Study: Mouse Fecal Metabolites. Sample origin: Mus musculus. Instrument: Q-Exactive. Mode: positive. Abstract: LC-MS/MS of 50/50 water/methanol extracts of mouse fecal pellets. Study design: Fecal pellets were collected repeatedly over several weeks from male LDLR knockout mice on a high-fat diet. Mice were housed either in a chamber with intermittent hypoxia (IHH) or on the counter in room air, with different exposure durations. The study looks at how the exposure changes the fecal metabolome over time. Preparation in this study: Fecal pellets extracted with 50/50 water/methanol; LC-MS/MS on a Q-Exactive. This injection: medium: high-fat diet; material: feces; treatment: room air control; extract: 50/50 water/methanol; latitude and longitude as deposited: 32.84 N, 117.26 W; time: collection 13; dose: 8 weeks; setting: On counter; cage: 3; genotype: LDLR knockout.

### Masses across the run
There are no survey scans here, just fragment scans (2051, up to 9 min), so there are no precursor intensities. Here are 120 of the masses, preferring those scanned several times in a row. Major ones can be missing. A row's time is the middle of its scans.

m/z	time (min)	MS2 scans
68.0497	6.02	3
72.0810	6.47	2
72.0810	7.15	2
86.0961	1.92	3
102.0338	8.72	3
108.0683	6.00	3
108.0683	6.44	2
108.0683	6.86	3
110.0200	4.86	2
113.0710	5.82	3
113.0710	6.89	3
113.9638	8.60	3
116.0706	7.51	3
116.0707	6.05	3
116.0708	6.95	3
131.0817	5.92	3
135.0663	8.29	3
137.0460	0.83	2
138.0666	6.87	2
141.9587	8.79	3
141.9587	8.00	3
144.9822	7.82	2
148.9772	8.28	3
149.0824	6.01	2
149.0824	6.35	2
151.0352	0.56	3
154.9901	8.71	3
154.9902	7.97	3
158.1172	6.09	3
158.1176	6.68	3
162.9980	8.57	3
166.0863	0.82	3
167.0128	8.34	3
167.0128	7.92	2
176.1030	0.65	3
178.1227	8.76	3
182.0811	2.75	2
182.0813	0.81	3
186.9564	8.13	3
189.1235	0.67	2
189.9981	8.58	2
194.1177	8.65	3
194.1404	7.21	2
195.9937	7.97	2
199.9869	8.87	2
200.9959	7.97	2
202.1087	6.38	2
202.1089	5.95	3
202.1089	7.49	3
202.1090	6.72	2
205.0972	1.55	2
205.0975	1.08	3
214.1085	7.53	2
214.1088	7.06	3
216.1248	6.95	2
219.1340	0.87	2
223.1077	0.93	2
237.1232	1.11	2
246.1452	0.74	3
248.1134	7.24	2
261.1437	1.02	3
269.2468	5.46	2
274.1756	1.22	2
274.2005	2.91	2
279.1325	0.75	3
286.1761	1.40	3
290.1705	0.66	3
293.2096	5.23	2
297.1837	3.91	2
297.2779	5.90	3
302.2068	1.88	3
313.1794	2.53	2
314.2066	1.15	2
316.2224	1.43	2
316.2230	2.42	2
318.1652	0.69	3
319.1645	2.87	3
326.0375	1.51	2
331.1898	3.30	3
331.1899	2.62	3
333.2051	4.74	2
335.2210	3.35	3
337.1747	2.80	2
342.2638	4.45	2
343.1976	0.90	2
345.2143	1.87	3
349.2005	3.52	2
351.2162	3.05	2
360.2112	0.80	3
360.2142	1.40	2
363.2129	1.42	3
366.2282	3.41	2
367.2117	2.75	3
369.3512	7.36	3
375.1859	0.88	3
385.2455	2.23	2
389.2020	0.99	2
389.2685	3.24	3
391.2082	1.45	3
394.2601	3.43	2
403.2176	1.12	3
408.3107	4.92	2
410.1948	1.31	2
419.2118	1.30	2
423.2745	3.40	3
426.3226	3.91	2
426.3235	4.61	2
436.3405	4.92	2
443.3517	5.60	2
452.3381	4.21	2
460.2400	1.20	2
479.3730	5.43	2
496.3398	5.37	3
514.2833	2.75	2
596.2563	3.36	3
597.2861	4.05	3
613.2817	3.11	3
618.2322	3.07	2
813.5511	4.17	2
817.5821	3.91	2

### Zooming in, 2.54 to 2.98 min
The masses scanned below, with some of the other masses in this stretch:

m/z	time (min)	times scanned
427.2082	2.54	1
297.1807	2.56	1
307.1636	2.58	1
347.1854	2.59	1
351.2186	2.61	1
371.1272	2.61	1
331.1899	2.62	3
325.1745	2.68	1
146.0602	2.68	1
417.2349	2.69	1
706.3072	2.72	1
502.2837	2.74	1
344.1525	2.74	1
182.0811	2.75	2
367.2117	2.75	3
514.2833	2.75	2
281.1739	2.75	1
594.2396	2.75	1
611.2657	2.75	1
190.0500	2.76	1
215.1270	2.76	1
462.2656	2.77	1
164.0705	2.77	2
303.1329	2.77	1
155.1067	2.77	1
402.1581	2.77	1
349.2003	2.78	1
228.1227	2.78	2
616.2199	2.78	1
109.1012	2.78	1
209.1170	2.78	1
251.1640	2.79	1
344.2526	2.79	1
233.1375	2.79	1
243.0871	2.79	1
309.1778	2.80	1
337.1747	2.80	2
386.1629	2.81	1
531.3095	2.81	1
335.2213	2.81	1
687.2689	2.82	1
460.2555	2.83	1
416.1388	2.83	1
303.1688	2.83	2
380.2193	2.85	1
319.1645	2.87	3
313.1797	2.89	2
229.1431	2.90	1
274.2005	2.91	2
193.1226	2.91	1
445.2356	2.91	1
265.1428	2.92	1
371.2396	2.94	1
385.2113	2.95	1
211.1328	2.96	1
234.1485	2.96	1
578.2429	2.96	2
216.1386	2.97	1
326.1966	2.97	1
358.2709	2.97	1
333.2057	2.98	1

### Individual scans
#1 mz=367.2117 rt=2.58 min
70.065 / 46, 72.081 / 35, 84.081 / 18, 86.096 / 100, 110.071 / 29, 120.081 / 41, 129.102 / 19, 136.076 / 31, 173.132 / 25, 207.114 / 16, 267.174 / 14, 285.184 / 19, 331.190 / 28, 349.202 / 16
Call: Formula candidates: C21H27N4O2+, score 0.24. Neutral losses: H2O to 349.202, 2 H2O to 331.190. By mass alone: 120.081 C8H10N+, 86.096 C5H12N+, 84.081 C5H10N+, 72.081 C4H10N+, 70.065 C4H8N+. Often a marker: 120.081 (phenylalanine immonium), 86.096 (leucine or isoleucine immonium), 84.081 (lysine or pipecolate immonium); isomers are possible.

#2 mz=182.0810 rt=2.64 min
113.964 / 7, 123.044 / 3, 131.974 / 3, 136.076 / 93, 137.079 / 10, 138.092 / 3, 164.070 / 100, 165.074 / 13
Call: The ion is C9H12NO3+.
Peak formulas, by exact mass: m/z 164.070 C9H10NO2+ (H2O lost); m/z 136.076 C8H10NO+ (CH2O2 lost)

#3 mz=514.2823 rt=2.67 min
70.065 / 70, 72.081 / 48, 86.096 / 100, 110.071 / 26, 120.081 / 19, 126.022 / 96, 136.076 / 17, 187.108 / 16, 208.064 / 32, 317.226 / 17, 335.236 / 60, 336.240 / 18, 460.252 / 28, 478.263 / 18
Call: Ion C26H44NO7S+, likely [M+H]+ of C26H43NO7S; structure open. Class: Steroids and steroid derivatives. A better scan would help confirm this.
Peak formulas, by exact mass: m/z 478.263 C26H40NO5S+ (2 H2O lost); m/z 460.252 C26H38NO4S+ (3 H2O lost); m/z 335.236 C24H31O+; m/z 317.226 C24H29+; m/z 208.064 C7H14NO4S+; m/z 136.076 C8H10NO+; m/z 126.022 C2H8NO3S+; m/z 120.081 C8H10N+; m/z 86.096 C5H12N+; m/z 72.081 C4H10N+; m/z 70.065 C4H8N+

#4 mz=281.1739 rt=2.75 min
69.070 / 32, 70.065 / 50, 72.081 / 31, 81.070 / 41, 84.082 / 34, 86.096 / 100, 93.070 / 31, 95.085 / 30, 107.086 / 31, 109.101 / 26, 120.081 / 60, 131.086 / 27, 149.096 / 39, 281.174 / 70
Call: By mass alone: 131.086 C10H11+, 120.081 C8H10N+, 109.101 C8H13+, 107.086 C8H11+, 95.085 C7H11+, 93.070 C7H9+, 86.096 C5H12N+, 84.082 C5H10N+, 81.070 C6H9+, 72.081 C4H10N+, 70.065 C4H8N+, 69.070 C5H9+. Often a marker: 120.081 (phenylalanine immonium), 86.096 (leucine or isoleucine immonium), 84.082 (lysine or pipecolate immonium); isomers are possible.

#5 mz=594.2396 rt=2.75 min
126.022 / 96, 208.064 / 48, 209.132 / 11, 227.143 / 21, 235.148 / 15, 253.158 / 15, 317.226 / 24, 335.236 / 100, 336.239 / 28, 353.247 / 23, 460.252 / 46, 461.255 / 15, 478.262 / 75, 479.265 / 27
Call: Ion C26H44NO10S2+, likely [M+H]+ of C26H43NO10S2; structure open.
Peak formulas, by exact mass: m/z 353.247 C24H33O2+; m/z 335.236 C24H31O+; m/z 317.226 C24H29+; m/z 253.158 C18H21O+; m/z 235.148 C18H19+; m/z 227.143 C16H19O+; m/z 209.132 C16H17+; m/z 208.064 C7H14NO4S+; m/z 126.022 C2H8NO3S+

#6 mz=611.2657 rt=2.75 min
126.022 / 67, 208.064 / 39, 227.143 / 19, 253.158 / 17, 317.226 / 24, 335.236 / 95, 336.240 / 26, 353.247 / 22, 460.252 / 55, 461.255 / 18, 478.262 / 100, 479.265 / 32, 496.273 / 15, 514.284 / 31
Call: Appears at about the same time as scan 5, and together they fit one molecule, C26H43NO10S2, as [M+H]+ there and [M+NH4]+ here. That would make the ion C26H47N2O10S2+.
Peak formulas, by exact mass: m/z 514.284 C26H44NO7S+ (H3NO3S lost); m/z 496.273 C23H46NO6S2+; m/z 227.143 C16H19O+; m/z 208.064 C7H14NO4S+; m/z 126.022 C2H8NO3S+

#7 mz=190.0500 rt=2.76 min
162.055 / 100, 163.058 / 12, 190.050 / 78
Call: [M+H]+ of C10H7NO3, probably Kynurenic acid, O=C(O)c1cc(=O)c2ccccc2[nH]1. Class: Quinolines and derivatives.
Ranked candidates for C10H7NO3 [M+H]+: Kynurenic acid, O=C(O)c1cc(=O)c2ccccc2[nH]1: 79%; 8-hydroxy-2-quinolinecarboxylic acid, O=C(O)c1ccc2cccc(O)c2n1: 5%; other: 16%
Peak formulas, by exact mass: m/z 190.050 precursor; m/z 162.055 C9H8NO2+ (CO lost)

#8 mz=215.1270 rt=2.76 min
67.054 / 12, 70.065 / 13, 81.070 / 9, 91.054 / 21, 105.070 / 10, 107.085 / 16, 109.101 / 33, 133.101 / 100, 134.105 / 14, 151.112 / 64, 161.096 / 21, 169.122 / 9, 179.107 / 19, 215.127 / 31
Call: Neutral losses: 2 H2O to 179.107, 3 H2O to 161.096, CH2O2 + H2O to 151.112. By mass alone: 109.101 C8H13+, 107.085 C8H11+, 81.070 C6H9+, 70.065 C4H8N+, 67.054 C5H7+.

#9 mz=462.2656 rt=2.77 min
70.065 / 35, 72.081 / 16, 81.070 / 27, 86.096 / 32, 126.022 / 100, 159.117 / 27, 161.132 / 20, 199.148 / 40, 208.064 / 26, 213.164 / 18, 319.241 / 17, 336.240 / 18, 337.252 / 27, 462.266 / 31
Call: Tentative composition C26H40NO4S+.
Peak formulas, by exact mass: m/z 462.266 precursor; m/z 337.252 C24H33O+; m/z 319.241 C24H31+; m/z 213.164 C16H21+; m/z 208.064 C7H14NO4S+; m/z 199.148 C15H19+; m/z 161.132 C12H17+; m/z 159.117 C12H15+; m/z 126.022 C2H8NO3S+; m/z 86.096 C5H12N+; m/z 81.070 C6H9+; m/z 72.081 C4H10N+; m/z 70.065 C4H8N+

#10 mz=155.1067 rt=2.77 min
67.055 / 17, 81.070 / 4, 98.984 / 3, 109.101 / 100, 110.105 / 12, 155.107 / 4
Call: Ion C9H15O2+, likely [M+H]+ of C9H14O2; structure open.
Peak formulas, by exact mass: m/z 155.107 precursor; m/z 109.101 C8H13+ (CH2O2 lost); m/z 81.070 C6H9+ (C3H6O2 lost); m/z 67.055 C5H7+ (C4H8O2 lost)

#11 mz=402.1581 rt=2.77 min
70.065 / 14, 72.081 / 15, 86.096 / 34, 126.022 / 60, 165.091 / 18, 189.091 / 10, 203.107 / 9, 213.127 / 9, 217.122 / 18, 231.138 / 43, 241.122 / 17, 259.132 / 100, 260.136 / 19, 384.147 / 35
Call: Ion C18H28NO7S+, likely [M+H]+ of C18H27NO7S; structure open.
Ranked candidates for C18H27NO7S [M+H]+: CC1=C(C)C(=O)C(CCC(C)(O)CCC(=O)NCCS(=O)(=O)O)=C(C)C1=O (in silico): 11%; other: 89%
Peak formulas, by exact mass: m/z 384.147 C18H26NO6S+ (H2O lost); m/z 259.132 C16H19O3+; m/z 241.122 C16H17O2+; m/z 231.138 C15H19O2+; m/z 217.122 C14H17O2+; m/z 213.127 C15H17O+; m/z 203.107 C13H15O2+; m/z 189.091 C12H13O2+; m/z 165.091 C10H13O2+; m/z 126.022 C2H8NO3S+; m/z 86.096 C5H12N+; m/z 72.081 C4H10N+; m/z 70.065 C4H8N+

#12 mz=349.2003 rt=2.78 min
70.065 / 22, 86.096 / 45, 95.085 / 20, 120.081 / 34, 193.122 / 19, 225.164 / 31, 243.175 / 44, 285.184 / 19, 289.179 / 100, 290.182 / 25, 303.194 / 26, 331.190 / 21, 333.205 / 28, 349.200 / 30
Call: Neutral losses: H2O to 331.190, CH2O2 to 303.194, C2H4O2 to 289.179, CH2O2 + H2O to 285.184. By mass alone: 120.081 C8H10N+, 95.085 C7H11+, 86.096 C5H12N+, 70.065 C4H8N+. Often a marker: 120.081 (phenylalanine immonium), 86.096 (leucine or isoleucine immonium), 70.065 (proline immonium); isomers are possible.

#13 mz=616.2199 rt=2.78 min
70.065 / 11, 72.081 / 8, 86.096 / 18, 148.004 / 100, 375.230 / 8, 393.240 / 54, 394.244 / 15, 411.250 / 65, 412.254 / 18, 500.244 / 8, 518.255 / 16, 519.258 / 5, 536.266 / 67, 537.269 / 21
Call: Elutes with scan 5, and together they fit one molecule, C26H43NO10S2, as [M+H]+ there and [M+Na]+ here. So this ion is probably C26H43NNaO10S2+.
Ranked candidates for C26H43NO10S2 [M+Na]+: CC(CCC(=O)NCCS(=O)(=O)O)C1CCC2C3C(=O)CC4CC(OS(=O)(=O)O)CCC4(C)C3CC(O)C12C (in silico): 7%; CC(CCC(=O)NCCS(=O)(=O)O)C1CCC2C3C(OS(=O)(=O)O)CC4CC(=O)CCC4(C)C3CC(O)C12C (in silico): 4%; other: 89%
Peak formulas, by exact mass: m/z 536.266 C26H43NNaO7S+ (SO3 lost); m/z 518.255 C26H41NNaO6S+ (H2O4S lost); m/z 411.250 C24H36NaO4+; m/z 86.096 C5H12N+; m/z 72.081 C4H10N+; m/z 70.065 C4H8N+

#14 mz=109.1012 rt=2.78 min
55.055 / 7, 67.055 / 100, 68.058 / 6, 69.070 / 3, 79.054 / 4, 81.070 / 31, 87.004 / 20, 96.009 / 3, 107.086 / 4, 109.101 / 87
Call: The ion is C8H13+.
Peak formulas, by exact mass: m/z 109.101 precursor; m/z 81.070 C6H9+ (C2H4 lost); m/z 67.055 C5H7+ (C3H6 lost); m/z 55.055 C4H7+ (C4H6 lost)

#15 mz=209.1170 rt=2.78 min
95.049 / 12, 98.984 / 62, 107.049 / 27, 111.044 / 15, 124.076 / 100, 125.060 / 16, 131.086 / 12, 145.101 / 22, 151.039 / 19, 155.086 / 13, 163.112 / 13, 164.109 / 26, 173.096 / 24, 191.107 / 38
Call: The ion is C12H17O3+.
Peak formulas, by exact mass: m/z 191.107 C12H15O2+ (H2O lost); m/z 173.096 C12H13O+ (2 H2O lost); m/z 163.112 C11H15O+ (CH2O2 lost); m/z 155.086 C12H11+ (3 H2O lost); m/z 151.039 C8H7O3+ (C4H10 lost); m/z 145.101 C11H13+ (CH2O2 + H2O lost); m/z 131.086 C10H11+ (C2H6O3 lost); m/z 125.060 C7H9O2+ (C5H8O lost); m/z 111.044 C6H7O2+ (C6H10O lost); m/z 107.049 C7H7O+; m/z 95.049 C6H7O+

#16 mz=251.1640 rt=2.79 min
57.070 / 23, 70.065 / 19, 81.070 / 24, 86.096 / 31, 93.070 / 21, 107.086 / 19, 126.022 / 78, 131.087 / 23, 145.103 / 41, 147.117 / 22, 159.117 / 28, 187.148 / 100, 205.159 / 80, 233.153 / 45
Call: Neutral losses: H2O to 233.153, CH2O2 to 205.159, CH2O2 + H2O to 187.148. By mass alone: 159.117 C12H15+, 147.117 C11H15+, 107.086 C8H11+, 93.070 C7H9+, 86.096 C5H12N+, 81.070 C6H9+, 70.065 C4H8N+, 57.070 C4H9+. Often a marker: 86.096 (leucine or isoleucine immonium), 70.065 (proline immonium); isomers are possible.

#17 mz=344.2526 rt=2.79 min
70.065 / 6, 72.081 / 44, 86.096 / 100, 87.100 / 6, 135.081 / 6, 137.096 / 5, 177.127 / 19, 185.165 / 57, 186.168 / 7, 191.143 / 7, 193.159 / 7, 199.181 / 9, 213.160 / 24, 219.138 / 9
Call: Tentative composition C17H34N3O4+. A better scan would help confirm this.
Peak formulas, by exact mass: m/z 219.138 C14H19O2+; m/z 213.160 C11H21N2O2+; m/z 199.181 C11H23N2O+; m/z 193.159 C13H21O+; m/z 185.165 C10H21N2O+; m/z 177.127 C12H17O+; m/z 137.096 C9H13O+; m/z 135.081 C9H11O+; m/z 86.096 C5H12N+; m/z 72.081 C4H10N+; m/z 70.065 C4H8N+

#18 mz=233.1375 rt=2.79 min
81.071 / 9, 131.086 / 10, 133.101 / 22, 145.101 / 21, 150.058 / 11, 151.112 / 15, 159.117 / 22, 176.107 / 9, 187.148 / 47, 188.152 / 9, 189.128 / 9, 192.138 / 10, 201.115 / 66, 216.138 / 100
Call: Ion C11H21O5+, likely [M+H]+ of C11H20O5; structure open. Much of the strong signal is not assigned to this ion.

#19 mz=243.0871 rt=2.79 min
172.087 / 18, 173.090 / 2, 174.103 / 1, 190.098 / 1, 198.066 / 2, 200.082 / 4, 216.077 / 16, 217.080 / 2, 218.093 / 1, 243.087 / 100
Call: C12H10N4O2, seen as [M+H]+. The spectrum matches lumichrome, Cc1cc2nc3[nH]c(=O)[nH]c(=O)c3nc2cc1C (MSI level 2). Belongs to Pteridines and derivatives.
Peak formulas, by exact mass: m/z 243.087 precursor; m/z 216.077 C11H10N3O2+ (HCN lost); m/z 200.082 C11H10N3O+ (HNCO lost); m/z 198.066 C11H8N3O+ (CH3NO lost); m/z 172.087 C10H10N3+ (C2HNO2 lost)

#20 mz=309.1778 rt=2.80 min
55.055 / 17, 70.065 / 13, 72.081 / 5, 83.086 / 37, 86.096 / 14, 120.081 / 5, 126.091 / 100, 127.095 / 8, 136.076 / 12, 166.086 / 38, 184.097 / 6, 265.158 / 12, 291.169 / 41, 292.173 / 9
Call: Formula candidates: C14H26N2NaO4+, score 0.10. Neutral losses: H2O to 291.169. By mass alone: 86.096 C5H12N+, 83.086 C6H11+, 72.081 C4H10N+, 70.065 C4H8N+, 55.055 C4H7+.

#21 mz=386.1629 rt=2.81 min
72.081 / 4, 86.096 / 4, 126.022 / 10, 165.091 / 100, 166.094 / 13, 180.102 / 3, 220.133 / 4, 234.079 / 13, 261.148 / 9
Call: [M+H]+ of C18H27NO6S; best candidate, uncertain: alpha-CEHC taurine, Cc1c(C)c2c(c(C)c1O)CCC(C)(CCC(=O)NCCS(=O)(=O)O)O2. Class: Benzopyrans.
Ranked candidates for C18H27NO6S [M+H]+: alpha-CEHC taurine, Cc1c(C)c2c(c(C)c1O)CCC(C)(CCC(=O)NCCS(=O)(=O)O)O2: 68%; other: 32%
Peak formulas, by exact mass: m/z 261.148 C16H21O3+; m/z 234.079 C9H16NO4S+; m/z 220.133 C13H18NO2+; m/z 165.091 C10H13O2+; m/z 126.022 C2H8NO3S+; m/z 86.096 C5H12N+; m/z 72.081 C4H10N+

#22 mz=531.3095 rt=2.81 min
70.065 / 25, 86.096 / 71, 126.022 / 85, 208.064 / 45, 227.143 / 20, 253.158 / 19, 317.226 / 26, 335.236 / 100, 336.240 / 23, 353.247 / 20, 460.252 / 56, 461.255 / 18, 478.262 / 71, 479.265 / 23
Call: Elutes with scan 3, and together they fit one molecule, C26H43NO7S, as [M+H]+ there and [M+NH4]+ here. [M+NH4]+ of C26H43NO7S; a weak lead is 7-oxo-taurodeoxycholate, CC(CCC(=O)NCCS(=O)(=O)O)C1CCC2C3C(=O)CC4CC(O)CCC4(C)C3CC(O)C12C or something close to it. Class: Steroids and steroid derivatives.
Ranked candidates for C26H43NO7S [M+NH4]+: 7-oxo-taurodeoxycholate, CC(CCC(=O)NCCS(=O)(=O)O)C1CCC2C3C(=O)CC4CC(O)CCC4(C)C3CC(O)C12C: 39%; other: 61%
Peak formulas, by exact mass: m/z 478.262 C26H40NO5S+ (2 H2O + NH3 lost); m/z 460.252 C26H38NO4S+; m/z 227.143 C16H19O+; m/z 208.064 C7H14NO4S+; m/z 126.022 C2H8NO3S+; m/z 86.096 C5H12N+; m/z 70.065 C4H8N+

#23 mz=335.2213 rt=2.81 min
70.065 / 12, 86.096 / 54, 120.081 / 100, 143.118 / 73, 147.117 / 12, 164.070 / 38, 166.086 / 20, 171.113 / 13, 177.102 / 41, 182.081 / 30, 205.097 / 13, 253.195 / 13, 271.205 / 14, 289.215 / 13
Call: Neutral losses: CH2O2 to 289.215, CH2O2 + H2O to 271.205. By mass alone: 147.117 C11H15+, 120.081 C8H10N+, 86.096 C5H12N+, 70.065 C4H8N+. Often a marker: 120.081 (phenylalanine immonium), 86.096 (leucine or isoleucine immonium); isomers are possible.

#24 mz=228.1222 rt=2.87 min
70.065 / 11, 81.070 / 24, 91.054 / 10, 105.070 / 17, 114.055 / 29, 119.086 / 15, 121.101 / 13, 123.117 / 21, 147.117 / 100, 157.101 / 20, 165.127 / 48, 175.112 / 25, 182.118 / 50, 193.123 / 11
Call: Ion C11H18NO4+, likely [M+H]+ of C11H17NO4; structure open.

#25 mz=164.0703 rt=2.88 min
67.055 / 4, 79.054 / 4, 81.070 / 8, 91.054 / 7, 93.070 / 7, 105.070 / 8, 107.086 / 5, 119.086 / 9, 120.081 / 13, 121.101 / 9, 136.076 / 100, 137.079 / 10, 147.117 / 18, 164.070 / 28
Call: The ion is C9H10NO2+.
Peak formulas, by exact mass: m/z 164.070 precursor; m/z 136.076 C8H10NO+ (CO lost); m/z 120.081 C8H10N+ (CO2 lost); m/z 105.070 C8H9+ (CHNO2 lost); m/z 93.070 C7H9+ (C2HNO2 lost); m/z 91.054 C7H7+ (C2H3NO2 lost); m/z 81.070 C6H9+ (C3HNO2 lost); m/z 67.055 C5H7+ (C4H3NO2 lost)

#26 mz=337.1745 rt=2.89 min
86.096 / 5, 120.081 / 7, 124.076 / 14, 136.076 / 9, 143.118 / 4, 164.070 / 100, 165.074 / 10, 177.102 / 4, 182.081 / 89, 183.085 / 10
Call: Ion C17H25N2O5+, likely [M+H]+ of C17H24N2O5; structure open. A better scan would help confirm this.
Peak formulas, by exact mass: m/z 182.081 C9H12NO3+; m/z 164.070 C9H10NO2+; m/z 136.076 C8H10NO+; m/z 124.076 C7H10NO+; m/z 120.081 C8H10N+; m/z 86.096 C5H12N+

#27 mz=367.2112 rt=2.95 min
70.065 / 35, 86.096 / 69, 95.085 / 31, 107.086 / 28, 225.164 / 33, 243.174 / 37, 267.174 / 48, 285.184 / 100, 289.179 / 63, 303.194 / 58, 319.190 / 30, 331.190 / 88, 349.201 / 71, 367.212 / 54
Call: Formula candidates: C21H27N4O2+, score 0.20. Neutral losses: H2O to 349.201, 2 H2O to 331.190, CH2O2 + H2O to 303.194. By mass alone: 107.086 C8H11+, 95.085 C7H11+, 86.096 C5H12N+, 70.065 C4H8N+. Often a marker: 86.096 (leucine or isoleucine immonium), 70.065 (proline immonium); isomers are possible.

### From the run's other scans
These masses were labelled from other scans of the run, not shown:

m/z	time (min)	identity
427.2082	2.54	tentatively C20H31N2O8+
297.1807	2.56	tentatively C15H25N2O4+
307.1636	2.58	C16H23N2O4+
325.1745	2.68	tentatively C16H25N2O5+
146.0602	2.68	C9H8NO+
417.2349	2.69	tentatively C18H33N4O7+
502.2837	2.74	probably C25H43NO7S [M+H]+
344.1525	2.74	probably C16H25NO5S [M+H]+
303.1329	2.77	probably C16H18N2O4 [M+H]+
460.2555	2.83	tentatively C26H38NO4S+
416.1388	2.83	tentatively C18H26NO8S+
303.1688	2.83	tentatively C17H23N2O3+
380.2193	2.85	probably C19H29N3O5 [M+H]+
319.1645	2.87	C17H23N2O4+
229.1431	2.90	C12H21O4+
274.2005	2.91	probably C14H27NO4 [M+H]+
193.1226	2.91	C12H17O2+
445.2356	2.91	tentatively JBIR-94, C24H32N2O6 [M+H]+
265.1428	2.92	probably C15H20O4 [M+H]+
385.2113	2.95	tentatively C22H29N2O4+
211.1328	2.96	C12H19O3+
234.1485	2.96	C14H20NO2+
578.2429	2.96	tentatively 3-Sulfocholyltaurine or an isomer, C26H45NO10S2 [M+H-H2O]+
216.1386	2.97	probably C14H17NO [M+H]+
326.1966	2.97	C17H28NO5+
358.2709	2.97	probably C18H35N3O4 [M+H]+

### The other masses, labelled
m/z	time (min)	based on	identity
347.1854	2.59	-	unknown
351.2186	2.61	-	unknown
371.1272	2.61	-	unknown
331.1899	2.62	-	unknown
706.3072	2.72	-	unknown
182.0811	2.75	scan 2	C9H12NO3+
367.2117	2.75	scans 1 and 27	unknown
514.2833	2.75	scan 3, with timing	probably [M+H]+ of the molecule that gives 531.3095 (tentatively 7-oxo-taurodeoxycholate or an isomer)
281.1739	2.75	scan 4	unknown
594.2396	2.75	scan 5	probably C26H43NO10S2 [M+H]+
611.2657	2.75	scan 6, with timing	probably [M+NH4]+ of the molecule that gives 594.2396 (C26H43NO10S2)
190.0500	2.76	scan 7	likely Kynurenic acid, C10H7NO3 [M+H]+
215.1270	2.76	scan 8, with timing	probably [M+H-H2O]+ of the molecule that gives 233.1375 (C11H20O5)
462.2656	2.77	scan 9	tentatively C26H40NO4S+
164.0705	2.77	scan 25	C9H10NO2+
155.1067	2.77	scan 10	probably C9H14O2 [M+H]+
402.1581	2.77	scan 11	probably C18H27NO7S [M+H]+
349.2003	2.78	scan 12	unknown
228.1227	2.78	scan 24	probably C11H17NO4 [M+H]+
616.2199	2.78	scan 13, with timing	probably [M+Na]+ of the molecule that gives 594.2396 (C26H43NO10S2)
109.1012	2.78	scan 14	C8H13+
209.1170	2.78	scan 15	C12H17O3+
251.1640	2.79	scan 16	unknown
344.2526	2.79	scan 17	tentatively C17H34N3O4+
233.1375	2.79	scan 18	probably C11H20O5 [M+H]+ (the spectrum may be mixed)
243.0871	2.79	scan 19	putatively lumichrome, C12H10N4O2 [M+H]+
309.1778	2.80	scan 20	unknown
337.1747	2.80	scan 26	probably C17H24N2O5 [M+H]+
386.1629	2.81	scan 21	tentatively alpha-CEHC taurine, C18H27NO6S [M+H]+
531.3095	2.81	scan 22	tentatively 7-oxo-taurodeoxycholate or an isomer, C26H43NO7S [M+NH4]+
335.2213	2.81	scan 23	unknown
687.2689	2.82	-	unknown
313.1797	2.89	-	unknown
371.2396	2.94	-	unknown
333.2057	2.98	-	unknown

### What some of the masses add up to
- At 2.75 min, 3 masses probably come from one molecule, C26H43NO10S2: 594.2396 [M+H]+, 616.2199 [M+Na]+ and 611.2657 [M+NH4]+.
- At 2.79 min, 2 masses probably come from one molecule, C11H20O5: 233.1375 [M+H]+ and 215.1270 [M+H-H2O]+.
- At 2.81 min, 2 masses probably come from one molecule, tentatively 7-oxo-taurodeoxycholate or an isomer (C26H43NO7S): 531.3095 [M+NH4]+ and 514.2833 [M+H]+.